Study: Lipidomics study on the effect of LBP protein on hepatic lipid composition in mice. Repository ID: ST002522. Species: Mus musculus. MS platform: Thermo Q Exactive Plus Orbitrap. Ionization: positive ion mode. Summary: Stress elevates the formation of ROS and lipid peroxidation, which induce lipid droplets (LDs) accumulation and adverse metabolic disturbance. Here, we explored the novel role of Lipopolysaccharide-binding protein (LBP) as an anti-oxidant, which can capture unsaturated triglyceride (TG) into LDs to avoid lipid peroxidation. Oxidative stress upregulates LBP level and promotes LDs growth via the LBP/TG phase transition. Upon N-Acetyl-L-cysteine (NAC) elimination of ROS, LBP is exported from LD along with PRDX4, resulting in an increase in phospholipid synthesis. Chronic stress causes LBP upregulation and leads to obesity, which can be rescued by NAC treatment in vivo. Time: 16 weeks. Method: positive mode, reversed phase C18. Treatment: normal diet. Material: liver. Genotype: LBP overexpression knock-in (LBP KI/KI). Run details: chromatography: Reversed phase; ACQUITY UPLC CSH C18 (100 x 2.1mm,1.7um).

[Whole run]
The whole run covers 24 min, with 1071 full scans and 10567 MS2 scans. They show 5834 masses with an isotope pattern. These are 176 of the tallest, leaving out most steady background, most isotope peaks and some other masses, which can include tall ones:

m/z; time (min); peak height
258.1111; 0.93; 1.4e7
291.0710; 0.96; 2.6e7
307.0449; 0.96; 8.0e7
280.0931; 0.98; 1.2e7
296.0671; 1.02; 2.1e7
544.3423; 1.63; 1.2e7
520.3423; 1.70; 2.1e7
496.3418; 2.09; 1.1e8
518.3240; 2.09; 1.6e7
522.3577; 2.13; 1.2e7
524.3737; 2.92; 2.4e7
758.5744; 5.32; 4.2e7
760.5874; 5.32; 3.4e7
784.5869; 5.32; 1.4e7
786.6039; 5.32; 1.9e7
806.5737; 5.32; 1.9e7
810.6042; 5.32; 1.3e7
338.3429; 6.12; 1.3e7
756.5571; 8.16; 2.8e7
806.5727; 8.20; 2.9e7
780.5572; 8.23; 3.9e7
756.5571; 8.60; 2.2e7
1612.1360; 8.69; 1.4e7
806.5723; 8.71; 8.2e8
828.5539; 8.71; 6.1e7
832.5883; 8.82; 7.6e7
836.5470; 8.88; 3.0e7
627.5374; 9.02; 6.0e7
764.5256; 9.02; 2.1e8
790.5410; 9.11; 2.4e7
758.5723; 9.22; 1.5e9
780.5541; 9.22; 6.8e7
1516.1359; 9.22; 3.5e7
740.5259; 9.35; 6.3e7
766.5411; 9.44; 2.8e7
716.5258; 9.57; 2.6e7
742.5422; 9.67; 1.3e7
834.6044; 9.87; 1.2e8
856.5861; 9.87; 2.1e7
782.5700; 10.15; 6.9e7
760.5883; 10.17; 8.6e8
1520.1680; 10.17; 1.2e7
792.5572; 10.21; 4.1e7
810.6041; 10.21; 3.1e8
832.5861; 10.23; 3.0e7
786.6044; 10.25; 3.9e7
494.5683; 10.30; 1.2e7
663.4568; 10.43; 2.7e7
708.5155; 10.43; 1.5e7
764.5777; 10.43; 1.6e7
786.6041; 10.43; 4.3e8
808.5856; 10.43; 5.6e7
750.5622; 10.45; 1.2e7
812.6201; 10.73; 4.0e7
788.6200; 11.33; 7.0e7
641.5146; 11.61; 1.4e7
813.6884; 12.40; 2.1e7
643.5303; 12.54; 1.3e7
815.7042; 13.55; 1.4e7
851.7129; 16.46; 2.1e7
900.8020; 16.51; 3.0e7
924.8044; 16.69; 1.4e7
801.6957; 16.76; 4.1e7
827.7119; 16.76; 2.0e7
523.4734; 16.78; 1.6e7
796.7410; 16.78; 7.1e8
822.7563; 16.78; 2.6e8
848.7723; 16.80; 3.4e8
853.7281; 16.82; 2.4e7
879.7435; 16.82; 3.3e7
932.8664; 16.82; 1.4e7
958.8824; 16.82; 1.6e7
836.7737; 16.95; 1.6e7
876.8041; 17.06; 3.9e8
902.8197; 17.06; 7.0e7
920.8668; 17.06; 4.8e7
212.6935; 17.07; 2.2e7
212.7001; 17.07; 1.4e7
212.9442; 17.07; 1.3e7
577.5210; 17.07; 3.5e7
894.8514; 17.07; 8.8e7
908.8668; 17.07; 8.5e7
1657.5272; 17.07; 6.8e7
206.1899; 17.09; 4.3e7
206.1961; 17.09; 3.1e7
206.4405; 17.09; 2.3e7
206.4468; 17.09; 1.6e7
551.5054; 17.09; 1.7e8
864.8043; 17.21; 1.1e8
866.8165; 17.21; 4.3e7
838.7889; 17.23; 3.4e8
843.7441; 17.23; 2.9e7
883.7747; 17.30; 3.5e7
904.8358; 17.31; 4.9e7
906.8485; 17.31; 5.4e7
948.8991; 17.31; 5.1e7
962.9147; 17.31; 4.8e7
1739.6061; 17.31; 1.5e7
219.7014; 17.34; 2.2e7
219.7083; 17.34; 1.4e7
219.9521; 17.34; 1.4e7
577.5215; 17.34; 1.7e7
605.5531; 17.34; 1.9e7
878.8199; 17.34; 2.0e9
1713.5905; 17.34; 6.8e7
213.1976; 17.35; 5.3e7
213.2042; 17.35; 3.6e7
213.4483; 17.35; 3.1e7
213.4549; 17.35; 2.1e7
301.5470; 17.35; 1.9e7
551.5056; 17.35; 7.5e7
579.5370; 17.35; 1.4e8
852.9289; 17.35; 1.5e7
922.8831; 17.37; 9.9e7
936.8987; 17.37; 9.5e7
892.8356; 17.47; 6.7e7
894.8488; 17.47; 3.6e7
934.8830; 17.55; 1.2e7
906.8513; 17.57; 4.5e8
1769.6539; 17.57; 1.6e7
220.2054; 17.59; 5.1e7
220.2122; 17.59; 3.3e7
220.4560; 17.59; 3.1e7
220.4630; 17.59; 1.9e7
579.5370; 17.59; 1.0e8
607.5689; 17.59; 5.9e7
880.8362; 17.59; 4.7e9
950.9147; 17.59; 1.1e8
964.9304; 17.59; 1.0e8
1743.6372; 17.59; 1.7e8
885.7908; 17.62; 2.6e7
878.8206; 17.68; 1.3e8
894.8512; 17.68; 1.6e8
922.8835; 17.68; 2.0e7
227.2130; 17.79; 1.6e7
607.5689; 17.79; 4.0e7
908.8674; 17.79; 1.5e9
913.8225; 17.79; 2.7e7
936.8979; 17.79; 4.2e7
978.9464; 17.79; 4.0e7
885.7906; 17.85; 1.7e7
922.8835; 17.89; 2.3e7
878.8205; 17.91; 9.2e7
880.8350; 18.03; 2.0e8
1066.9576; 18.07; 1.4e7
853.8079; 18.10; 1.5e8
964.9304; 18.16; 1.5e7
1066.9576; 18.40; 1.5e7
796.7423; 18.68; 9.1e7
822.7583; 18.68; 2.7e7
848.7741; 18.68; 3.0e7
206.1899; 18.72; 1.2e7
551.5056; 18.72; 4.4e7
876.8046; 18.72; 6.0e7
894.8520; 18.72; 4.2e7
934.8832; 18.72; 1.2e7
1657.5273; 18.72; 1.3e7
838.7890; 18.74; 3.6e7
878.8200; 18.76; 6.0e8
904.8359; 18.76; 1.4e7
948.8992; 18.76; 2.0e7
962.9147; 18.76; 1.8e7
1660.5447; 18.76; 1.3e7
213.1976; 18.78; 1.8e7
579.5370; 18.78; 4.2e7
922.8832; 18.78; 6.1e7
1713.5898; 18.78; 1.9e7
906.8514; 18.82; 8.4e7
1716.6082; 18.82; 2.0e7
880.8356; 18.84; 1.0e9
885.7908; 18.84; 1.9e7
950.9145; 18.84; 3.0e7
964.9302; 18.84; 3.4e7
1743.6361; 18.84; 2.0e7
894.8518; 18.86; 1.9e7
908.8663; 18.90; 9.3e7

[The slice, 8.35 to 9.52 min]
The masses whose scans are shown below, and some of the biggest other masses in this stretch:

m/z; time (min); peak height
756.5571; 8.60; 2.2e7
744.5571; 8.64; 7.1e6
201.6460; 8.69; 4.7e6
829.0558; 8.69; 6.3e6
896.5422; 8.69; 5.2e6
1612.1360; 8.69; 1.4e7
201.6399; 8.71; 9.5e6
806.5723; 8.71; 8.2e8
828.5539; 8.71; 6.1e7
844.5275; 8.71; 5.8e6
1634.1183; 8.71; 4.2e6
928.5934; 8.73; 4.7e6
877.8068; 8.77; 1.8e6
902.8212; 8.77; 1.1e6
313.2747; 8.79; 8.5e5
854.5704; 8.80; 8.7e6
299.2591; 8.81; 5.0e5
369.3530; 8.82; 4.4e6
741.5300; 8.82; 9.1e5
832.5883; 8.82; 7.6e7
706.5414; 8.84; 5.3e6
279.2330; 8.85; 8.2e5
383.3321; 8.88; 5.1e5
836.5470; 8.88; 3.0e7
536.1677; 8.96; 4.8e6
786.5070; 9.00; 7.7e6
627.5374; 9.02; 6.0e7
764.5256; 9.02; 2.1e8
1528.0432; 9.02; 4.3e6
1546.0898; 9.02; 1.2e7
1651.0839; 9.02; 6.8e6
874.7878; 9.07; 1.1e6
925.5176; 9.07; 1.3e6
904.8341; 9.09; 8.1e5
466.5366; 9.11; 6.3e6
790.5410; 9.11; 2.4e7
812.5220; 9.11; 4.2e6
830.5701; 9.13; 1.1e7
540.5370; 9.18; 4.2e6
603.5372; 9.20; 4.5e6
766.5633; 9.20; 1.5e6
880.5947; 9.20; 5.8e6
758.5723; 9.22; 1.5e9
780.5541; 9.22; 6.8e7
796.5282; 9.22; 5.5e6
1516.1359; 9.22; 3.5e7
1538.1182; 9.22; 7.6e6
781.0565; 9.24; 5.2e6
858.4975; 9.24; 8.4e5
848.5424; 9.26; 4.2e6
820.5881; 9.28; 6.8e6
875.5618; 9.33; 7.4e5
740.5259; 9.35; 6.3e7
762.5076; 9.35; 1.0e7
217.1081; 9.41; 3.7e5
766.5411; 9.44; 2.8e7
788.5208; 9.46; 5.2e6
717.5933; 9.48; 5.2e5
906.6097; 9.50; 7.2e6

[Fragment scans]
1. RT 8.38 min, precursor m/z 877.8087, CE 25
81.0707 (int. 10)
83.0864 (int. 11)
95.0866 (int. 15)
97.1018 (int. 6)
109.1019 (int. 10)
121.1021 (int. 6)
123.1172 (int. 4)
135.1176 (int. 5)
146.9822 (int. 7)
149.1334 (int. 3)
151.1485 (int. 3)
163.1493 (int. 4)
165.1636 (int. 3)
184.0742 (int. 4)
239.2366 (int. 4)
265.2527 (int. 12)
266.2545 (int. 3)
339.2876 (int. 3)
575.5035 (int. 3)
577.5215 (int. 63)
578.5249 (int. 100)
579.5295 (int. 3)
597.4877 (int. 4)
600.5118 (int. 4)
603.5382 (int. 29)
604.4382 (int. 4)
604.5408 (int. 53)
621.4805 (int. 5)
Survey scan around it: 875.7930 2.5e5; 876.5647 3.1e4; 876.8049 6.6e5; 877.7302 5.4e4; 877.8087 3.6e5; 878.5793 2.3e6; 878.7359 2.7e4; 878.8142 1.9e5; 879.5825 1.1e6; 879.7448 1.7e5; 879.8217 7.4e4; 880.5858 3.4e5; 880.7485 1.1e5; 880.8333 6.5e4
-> Ion formula C55H106NO6+; adduct and structure open. What was isolated is the M+1 isotope of that ion.

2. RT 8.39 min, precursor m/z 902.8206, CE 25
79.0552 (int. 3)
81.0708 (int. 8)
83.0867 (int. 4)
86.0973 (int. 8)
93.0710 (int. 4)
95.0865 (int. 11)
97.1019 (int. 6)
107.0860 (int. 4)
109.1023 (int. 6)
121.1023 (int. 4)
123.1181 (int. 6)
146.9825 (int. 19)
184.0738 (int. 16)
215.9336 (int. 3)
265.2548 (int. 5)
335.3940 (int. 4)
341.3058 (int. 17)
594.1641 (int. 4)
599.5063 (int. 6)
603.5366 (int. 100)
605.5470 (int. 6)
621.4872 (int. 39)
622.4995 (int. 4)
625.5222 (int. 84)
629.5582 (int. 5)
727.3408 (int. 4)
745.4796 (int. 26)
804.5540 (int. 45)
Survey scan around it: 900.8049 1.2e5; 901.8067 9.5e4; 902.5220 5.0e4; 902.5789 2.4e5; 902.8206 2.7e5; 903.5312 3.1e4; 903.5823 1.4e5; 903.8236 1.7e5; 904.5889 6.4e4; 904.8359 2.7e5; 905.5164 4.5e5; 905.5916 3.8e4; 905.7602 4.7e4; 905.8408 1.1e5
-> Ion formula C57H108NO6+; adduct and structure open. The spectrum may be mixed.

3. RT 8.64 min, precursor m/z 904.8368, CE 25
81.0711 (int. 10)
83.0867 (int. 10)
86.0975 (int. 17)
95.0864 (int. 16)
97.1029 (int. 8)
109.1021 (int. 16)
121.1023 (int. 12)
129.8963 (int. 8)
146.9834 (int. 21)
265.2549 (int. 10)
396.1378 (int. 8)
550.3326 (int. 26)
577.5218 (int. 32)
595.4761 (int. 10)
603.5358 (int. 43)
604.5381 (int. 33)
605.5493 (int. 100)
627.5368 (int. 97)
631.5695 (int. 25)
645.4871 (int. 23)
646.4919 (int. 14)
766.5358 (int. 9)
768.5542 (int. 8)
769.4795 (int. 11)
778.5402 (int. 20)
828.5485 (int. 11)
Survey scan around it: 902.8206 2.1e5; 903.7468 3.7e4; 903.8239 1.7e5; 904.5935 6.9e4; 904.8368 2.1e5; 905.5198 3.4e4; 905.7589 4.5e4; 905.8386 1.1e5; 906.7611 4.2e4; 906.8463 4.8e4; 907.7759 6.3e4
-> Ion formula C57H110NO6+; adduct and structure open.

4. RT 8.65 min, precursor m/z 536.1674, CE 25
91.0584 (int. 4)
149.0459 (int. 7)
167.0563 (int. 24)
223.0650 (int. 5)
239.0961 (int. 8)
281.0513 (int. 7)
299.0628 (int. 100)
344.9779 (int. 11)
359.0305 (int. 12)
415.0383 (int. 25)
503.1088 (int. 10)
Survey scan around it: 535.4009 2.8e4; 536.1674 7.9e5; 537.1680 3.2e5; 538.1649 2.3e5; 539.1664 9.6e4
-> Likely siloxane background ion.

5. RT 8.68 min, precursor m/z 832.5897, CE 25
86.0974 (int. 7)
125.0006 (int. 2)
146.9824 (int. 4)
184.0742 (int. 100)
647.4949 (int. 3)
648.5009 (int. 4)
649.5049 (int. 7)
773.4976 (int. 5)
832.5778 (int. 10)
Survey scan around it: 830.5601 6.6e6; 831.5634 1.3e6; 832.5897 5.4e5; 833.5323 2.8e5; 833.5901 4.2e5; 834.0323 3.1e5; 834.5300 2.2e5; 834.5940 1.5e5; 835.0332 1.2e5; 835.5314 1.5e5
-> Likely formula C48H82NO8P ([M+H]+, ion C48H83NO8P+). Likely class: Glycerophospholipids.
Peak formulas, by exact mass: 86.0974: C5H12N+; 184.0742: C5H15NO4P+; 649.5049: C46H65O2+

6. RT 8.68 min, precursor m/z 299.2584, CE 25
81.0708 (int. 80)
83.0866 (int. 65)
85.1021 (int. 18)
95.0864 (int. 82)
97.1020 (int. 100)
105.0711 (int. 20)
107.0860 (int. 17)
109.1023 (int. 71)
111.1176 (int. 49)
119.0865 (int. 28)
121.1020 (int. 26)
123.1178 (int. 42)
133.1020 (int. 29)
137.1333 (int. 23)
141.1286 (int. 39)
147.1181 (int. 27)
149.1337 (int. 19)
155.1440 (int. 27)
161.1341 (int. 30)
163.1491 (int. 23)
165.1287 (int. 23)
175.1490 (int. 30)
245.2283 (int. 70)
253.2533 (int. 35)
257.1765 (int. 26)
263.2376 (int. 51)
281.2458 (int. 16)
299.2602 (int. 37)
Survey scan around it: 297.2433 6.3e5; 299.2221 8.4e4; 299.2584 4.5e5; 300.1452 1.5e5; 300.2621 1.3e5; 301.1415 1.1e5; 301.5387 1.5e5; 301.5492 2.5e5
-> Level 3: related to FA 18:2, with +H2O (+18.0106 Da). 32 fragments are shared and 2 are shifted. Ion formula C18H35O3+. Probably water added: a hydrated form, or a less dehydrated ion of the same compound; the site is not known. The link is tentative.
Peak formulas, by exact mass: 81.0708: C6H9+; 83.0866: C6H11+; 85.1021: C6H13+; 95.0864: C7H11+; 97.1020: C7H13+; 105.0711: C8H9+; 107.0860: C8H11+; 109.1023: C8H13+; 111.1176: C8H15+; 119.0865: C9H11+; 121.1020: C9H13+; 123.1178: C9H15+; 133.1020: C10H13+; 137.1333: C10H17+; 141.1286: C9H17O+; 147.1181: C11H15+; 149.1337: C11H17+; 155.1440: C10H19O+; 161.1341: C12H17+; 163.1491: C12H19+; 245.2283: C18H29+ (3 H2O lost); 299.2602: C18H35O3+ precursor

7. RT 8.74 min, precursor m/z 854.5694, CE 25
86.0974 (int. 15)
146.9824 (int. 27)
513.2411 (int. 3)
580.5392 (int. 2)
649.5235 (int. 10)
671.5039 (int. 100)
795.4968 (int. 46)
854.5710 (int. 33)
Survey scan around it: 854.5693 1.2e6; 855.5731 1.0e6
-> Comes out with scan 5, and the two masses fit one molecule, C48H82NO8P, as [M+H]+ there and [M+Na]+ here. That would make the ion C48H82NNaO8P+.
Peak formulas, by exact mass: 86.0974: C5H12N+; 146.9824: C2H5NaO4P+; 671.5039: C36H73NaO7P+; 854.5710: C48H82NNaO8P+ precursor

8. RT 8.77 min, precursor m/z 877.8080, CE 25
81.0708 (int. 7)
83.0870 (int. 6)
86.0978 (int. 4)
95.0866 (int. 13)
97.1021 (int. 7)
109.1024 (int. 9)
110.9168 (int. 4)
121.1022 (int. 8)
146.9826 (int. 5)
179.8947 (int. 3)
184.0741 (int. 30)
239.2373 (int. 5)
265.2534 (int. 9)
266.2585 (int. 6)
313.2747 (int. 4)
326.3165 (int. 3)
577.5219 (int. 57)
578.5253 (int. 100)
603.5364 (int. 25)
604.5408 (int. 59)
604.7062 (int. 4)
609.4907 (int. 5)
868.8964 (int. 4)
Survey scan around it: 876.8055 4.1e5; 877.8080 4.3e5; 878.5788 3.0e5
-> Ion formula C55H106NO6+; adduct and structure open. What was isolated is the M+1 isotope of that ion.

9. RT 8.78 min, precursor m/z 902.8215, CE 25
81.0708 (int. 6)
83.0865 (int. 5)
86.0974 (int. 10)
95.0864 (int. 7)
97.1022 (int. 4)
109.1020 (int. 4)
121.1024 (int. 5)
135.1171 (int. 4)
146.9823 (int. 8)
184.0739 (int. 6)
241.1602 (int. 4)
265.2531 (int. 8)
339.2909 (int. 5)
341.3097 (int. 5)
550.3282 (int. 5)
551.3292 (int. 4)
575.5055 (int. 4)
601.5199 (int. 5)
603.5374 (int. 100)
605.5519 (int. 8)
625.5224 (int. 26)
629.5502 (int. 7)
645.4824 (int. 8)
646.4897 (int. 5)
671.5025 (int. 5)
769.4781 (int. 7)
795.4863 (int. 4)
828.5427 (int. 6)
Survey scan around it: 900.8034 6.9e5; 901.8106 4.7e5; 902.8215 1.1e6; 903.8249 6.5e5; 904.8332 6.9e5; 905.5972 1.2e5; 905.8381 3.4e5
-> Level 3: TG 54:3 | C57H104O6 | [M+NH4]+. Only the total of carbons and double bonds is known.
Peak formulas, by exact mass: 81.0708: C6H9+; 83.0865: C6H11+; 95.0864: C7H11+; 109.1020: C8H13+; 121.1024: C9H13+; 135.1171: C10H15+

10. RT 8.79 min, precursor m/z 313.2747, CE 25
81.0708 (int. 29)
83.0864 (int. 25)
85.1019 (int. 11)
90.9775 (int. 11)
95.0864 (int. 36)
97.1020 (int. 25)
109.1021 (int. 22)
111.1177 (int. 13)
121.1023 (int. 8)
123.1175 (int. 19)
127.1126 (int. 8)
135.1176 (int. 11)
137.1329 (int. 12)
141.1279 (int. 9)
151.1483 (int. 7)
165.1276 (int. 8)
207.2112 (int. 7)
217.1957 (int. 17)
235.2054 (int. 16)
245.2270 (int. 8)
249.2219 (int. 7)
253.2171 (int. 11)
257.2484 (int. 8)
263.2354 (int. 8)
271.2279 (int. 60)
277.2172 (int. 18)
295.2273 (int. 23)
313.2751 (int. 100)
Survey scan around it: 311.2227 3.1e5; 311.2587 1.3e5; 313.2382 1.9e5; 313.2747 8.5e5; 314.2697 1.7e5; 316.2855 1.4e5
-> Ion formula C19H37O3+; adduct and structure open.
Peak formulas, by exact mass: 81.0708: C6H9+; 83.0864: C6H11+; 85.1019: C6H13+; 95.0864: C7H11+; 97.1020: C7H13+; 109.1021: C8H13+; 111.1177: C8H15+; 121.1023: C9H13+; 123.1175: C9H15+; 127.1126: C8H15O+; 135.1176: C10H15+; 137.1329: C10H17+; 141.1279: C9H17O+; 313.2751: C19H37O3+ precursor

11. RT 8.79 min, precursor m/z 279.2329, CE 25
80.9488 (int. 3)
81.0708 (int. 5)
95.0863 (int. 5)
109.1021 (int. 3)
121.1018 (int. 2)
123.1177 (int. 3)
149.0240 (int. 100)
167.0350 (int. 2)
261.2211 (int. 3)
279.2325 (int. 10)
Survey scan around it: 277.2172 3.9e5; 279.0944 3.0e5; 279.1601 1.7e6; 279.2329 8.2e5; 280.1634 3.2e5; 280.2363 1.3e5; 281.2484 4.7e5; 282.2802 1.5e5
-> Ion formula C18H31O2+; adduct and structure open. Much of the strong signal is not assigned to this ion. The spectrum may be mixed.

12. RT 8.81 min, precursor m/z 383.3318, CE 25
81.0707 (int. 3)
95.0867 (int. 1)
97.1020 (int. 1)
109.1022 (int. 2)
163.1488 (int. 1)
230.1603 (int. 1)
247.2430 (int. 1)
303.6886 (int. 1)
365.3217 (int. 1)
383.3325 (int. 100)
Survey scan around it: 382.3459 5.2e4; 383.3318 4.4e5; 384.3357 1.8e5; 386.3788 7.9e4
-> Ion formula C27H43O+; adduct and structure open.
Possible structures (probability): 3,5-cholestadien-7-one, CC(C)CCCC(C)C1CCC2C3C(=O)C=C4C=CCCC4(C)C3CCC12C as [M+H]+, p=0.48; CC(C)CCCC(C)C1CCC2C3=CC=C4CC(=O)CCC4(C)C3CCC21C as [M+H]+, p=0.14; 7-Oxocholesterol, CC(C)CCCC(C)C1CCC2C3C(=O)C=C4CC(O)CCC4(C)C3CCC12C as [M+H-H2O]+, p=0.07; CC(C)CCCC(C)C1CCC2C3C(C=O)=C4C=CCCC4(C)C3CCC12C as [M+H]+, p=0.04; none of these, p=0.27
Peak formulas, by exact mass: 81.0707: C6H9+; 95.0867: C7H11+; 97.1020: C7H13+; 109.1022: C8H13+; 163.1488: C12H19+; 383.3325: C27H43O+ precursor

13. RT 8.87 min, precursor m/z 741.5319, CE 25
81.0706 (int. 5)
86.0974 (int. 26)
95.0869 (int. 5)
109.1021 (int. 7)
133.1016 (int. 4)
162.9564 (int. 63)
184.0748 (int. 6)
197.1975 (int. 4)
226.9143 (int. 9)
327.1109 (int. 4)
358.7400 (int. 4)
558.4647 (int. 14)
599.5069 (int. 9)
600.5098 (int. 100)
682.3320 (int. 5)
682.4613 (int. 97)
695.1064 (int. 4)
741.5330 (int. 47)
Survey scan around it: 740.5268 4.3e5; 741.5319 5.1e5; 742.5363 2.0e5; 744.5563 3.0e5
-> Precursor loses C3H9N to 682.4613. Fragments with one fitting formula: 109.1021 C8H13+, 86.0974 C5H12N+, 81.0706 C6H9+.

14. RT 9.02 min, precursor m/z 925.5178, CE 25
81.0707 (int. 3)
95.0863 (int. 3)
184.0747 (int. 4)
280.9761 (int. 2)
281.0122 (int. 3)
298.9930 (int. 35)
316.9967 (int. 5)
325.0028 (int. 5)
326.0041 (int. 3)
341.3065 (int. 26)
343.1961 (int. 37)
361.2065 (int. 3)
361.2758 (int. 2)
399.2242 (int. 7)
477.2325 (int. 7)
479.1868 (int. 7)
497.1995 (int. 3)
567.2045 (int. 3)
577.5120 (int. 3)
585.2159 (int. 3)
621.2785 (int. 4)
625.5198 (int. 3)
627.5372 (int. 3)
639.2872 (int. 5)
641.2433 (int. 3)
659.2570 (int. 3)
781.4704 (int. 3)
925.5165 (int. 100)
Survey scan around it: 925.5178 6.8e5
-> Fragments with one fitting formula: 95.0863 C7H11+, 81.0707 C6H9+.

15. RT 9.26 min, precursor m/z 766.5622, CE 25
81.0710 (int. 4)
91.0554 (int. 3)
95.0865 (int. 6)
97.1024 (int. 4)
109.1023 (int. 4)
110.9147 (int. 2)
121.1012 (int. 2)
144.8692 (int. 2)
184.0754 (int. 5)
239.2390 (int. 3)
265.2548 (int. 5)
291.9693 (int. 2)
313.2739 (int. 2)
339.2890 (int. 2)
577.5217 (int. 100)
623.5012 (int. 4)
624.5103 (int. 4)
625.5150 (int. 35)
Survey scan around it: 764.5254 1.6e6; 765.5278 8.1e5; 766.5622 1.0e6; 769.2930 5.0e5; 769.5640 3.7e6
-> phosphatidylglycerol (or its isomer BMP); PG 34:1; C40H77O10P; [M+NH4]+. Sum composition; the individual chains are not resolved.
Peak formulas, by exact mass: 81.0710: C6H9+; 95.0865: C7H11+; 109.1023: C8H13+; 265.2548: C18H33O+

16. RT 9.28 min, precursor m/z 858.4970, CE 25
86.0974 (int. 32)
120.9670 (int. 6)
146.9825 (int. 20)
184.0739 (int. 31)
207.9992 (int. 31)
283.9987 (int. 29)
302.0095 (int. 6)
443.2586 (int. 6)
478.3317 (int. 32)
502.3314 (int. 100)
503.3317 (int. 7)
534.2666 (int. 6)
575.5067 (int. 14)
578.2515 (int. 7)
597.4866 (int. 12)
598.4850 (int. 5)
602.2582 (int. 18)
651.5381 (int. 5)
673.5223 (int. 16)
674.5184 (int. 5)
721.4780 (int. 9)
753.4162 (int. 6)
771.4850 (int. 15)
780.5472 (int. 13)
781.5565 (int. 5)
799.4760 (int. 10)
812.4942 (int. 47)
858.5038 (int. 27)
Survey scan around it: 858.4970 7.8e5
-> Precursor loses CH2O2 to 812.4942. Fragments with one fitting formula: 86.0974 C5H12N+.

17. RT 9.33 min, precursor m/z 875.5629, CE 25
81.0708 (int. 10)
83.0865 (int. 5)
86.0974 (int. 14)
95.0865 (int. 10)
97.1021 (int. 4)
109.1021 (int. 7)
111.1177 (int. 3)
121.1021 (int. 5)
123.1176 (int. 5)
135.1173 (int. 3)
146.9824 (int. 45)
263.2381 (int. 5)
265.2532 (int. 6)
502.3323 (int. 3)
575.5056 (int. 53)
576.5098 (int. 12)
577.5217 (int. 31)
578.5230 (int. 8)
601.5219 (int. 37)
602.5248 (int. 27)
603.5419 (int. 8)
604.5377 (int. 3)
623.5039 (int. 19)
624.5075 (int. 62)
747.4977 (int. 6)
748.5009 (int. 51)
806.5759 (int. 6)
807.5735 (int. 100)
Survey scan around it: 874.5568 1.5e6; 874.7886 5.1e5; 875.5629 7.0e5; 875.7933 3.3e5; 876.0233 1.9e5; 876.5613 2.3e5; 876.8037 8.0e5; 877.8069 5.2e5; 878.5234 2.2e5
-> Fragments with one fitting formula: 123.1176 C9H15+, 109.1021 C8H13+, 95.0865 C7H11+, 86.0974 C5H12N+, 81.0708 C6H9+.

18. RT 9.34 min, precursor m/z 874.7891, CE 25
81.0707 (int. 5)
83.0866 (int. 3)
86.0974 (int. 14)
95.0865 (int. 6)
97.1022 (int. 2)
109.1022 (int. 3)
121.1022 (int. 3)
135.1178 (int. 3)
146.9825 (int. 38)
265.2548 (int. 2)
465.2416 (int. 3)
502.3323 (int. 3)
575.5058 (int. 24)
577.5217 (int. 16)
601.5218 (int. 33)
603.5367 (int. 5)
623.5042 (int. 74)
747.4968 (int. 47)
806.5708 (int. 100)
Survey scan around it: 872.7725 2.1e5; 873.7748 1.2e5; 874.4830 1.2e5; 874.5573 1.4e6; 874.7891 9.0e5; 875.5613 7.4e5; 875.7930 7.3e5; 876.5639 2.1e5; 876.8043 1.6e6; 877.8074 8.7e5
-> Tentative composition C55H104NO6+. Much of the strong signal is not assigned to this ion. The spectrum may be mixed.

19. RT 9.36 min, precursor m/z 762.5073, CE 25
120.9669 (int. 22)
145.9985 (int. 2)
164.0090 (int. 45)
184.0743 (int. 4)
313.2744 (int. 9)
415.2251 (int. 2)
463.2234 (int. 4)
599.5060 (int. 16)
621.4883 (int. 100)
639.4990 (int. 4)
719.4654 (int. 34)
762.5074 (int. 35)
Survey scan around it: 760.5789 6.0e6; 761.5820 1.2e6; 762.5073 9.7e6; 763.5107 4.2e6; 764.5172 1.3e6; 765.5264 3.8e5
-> Likely formula C41H74NO8P ([M+Na]+, ion C41H74NNaO8P+). Likely class: Glycerophospholipids.
Peak formulas, by exact mass: 164.0090: C2H8NNaO4P+; 599.5060: C37H68NaO4+; 621.4883: C39H66NaO4+; 762.5074: C41H74NNaO8P+ precursor

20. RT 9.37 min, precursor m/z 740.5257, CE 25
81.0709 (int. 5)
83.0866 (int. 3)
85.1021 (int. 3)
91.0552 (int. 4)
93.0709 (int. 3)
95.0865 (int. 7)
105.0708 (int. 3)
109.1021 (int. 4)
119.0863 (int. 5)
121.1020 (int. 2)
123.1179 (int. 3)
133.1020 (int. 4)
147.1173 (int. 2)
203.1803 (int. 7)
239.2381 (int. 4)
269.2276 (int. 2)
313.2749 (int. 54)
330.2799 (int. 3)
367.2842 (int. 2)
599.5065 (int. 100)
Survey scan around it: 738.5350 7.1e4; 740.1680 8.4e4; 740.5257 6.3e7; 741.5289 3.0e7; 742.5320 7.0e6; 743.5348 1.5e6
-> Elutes with scan 19, and together they fit one molecule, C41H74NO8P, as [M+Na]+ there and [M+H]+ here. PE 36:4, C41H74NO8P, [M+H]+; phosphatidylethanolamine by its class-specific fragments.
Peak formulas, by exact mass: 81.0709: C6H9+; 91.0552: C7H7+; 95.0865: C7H11+; 119.0863: C9H11+; 203.1803: C15H23+; 599.5065: C39H67O4+

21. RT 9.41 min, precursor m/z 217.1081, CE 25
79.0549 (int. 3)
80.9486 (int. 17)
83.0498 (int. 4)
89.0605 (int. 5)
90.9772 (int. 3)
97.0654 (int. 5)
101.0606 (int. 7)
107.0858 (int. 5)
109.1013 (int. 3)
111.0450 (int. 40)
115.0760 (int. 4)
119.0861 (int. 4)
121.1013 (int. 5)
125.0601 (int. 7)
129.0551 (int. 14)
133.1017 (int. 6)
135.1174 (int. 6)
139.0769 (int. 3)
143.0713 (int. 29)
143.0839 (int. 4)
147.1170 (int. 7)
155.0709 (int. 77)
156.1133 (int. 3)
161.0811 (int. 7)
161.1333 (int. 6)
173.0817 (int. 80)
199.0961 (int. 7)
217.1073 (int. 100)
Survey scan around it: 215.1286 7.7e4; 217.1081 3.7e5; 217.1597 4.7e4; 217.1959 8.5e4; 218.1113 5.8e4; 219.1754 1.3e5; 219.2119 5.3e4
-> Fragments with one fitting formula: 143.0713 C7H11O3+, 111.0450 C6H7O2+, 101.0606 C5H9O2+, 97.0654 C6H9O+, 89.0605 C4H9O2+, 83.0498 C5H7O+.

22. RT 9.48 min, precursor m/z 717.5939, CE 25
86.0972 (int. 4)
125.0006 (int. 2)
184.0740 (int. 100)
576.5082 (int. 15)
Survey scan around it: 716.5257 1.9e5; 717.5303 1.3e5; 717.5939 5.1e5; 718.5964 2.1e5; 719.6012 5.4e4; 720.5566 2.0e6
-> SM 35:1;O2, C40H81N2O6P, [M+H]+; sphingomyelin by its class-specific fragments.
Peak formulas, by exact mass: 184.0740: C5H15NO4P+

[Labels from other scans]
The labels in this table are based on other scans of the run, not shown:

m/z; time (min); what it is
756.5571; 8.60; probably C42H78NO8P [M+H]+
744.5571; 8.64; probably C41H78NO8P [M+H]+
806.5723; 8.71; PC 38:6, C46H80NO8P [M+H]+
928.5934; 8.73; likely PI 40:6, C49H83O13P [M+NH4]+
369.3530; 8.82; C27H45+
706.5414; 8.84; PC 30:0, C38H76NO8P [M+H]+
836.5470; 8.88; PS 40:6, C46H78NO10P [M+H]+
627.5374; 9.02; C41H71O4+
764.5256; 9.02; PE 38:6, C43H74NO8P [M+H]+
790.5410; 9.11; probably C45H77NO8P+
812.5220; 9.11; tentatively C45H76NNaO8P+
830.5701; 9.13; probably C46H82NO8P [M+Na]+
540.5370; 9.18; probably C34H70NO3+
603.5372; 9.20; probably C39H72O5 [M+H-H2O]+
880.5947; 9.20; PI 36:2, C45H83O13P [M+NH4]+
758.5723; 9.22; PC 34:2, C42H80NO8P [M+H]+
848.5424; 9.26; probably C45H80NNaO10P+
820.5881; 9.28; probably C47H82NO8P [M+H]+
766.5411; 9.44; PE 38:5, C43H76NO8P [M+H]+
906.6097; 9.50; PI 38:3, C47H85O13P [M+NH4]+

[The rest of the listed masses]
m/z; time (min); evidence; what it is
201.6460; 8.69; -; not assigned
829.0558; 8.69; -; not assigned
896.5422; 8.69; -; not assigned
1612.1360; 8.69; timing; probably [2M+H]+ of the molecule that gives 806.5723 (PC 38:6)
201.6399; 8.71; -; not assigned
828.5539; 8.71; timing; probably [M+Na]+ of the molecule that gives 806.5723 (PC 38:6)
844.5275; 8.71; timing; probably [M+K]+ of the molecule that gives 806.5723 (PC 38:6)
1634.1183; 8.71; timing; probably [2M+Na]+ of the molecule that gives 806.5723 (PC 38:6)
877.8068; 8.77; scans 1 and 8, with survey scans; probably an isotope peak of 876.8033
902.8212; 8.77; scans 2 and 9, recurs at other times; TG 54:3, C57H104O6 [M+NH4]+ (perhaps background, or a peak's tail)
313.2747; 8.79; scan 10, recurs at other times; C19H37O3+ (perhaps background, or a peak's tail)
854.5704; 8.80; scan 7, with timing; probably [M+Na]+ of the molecule that gives 832.5883 (C48H82NO8P)
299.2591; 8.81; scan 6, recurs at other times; C18H35O3+ (perhaps background, or a peak's tail)
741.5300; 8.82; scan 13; not assigned
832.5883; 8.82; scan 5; probably C48H82NO8P [M+H]+
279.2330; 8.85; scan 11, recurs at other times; probably C18H31O2+ (the spectrum may be mixed) (perhaps background, or a peak's tail)
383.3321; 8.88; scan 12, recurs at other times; C27H43O+ (perhaps background, or a peak's tail)
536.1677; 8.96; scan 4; probably a siloxane background ion
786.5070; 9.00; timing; probably [M+Na]+ of the molecule that gives 764.5256 (PE 38:6)
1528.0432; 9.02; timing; probably [2M+H]+ of the molecule that gives 764.5256 (PE 38:6)
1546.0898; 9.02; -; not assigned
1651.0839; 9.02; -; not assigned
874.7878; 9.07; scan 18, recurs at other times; tentatively C55H104NO6+ (the spectrum may be mixed) (perhaps background, or a peak's tail)
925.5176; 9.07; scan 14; not assigned
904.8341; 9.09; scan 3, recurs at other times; probably C57H110NO6+ (perhaps background, or a peak's tail)
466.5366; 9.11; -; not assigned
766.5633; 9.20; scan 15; PG 34:1 or its isomer BMP, C40H77O10P [M+NH4]+
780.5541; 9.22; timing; probably [M+Na]+ of the molecule that gives 758.5723 (PC 34:2)
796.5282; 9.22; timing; probably [M+K]+ of the molecule that gives 758.5723 (PC 34:2)
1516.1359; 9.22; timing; probably [2M+H]+ of the molecule that gives 758.5723 (PC 34:2)
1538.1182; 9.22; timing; probably [2M+Na]+ of the molecule that gives 758.5723 (PC 34:2)
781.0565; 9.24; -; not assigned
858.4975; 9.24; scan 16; not assigned
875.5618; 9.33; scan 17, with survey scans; probably an isotope peak of 874.5572
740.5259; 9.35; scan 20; PE 36:4, C41H74NO8P [M+H]+
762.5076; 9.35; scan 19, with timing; probably [M+Na]+ of the molecule that gives 740.5259 (PE 36:4)
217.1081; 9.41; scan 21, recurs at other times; not assigned (perhaps background, or a peak's tail)
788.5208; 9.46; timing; probably [M+Na]+ of the molecule that gives 766.5411 (PE 38:5)
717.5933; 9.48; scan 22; SM 35:1;O2, C40H81N2O6P [M+H]+

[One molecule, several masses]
- At 8.71 min, 5 masses probably come from one molecule, PC 38:6 (C46H80NO8P): 806.5723 [M+H]+, 828.5539 [M+Na]+, 844.5275 [M+K]+, 1612.1360 [2M+H]+ and 1634.1183 [2M+Na]+.
- At 8.82 min, 2 masses probably come from one molecule, C48H82NO8P: 832.5883 [M+H]+ and 854.5704 [M+Na]+.
- At 9.02 min, 3 masses probably come from one molecule, PE 38:6 (C43H74NO8P): 764.5256 [M+H]+, 786.5070 [M+Na]+ and 1528.0432 [2M+H]+.
- At 9.22 min, 5 masses probably come from one molecule, PC 34:2 (C42H80NO8P): 758.5723 [M+H]+, 780.5541 [M+Na]+, 796.5282 [M+K]+, 1516.1359 [2M+H]+ and 1538.1182 [2M+Na]+.
- At 9.35 min, 2 masses probably come from one molecule, PE 36:4 (C41H74NO8P): 740.5259 [M+H]+ and 762.5076 [M+Na]+.
- At 9.44 min, 2 masses probably come from one molecule, PE 38:5 (C43H76NO8P): 766.5411 [M+H]+ and 788.5208 [M+Na]+.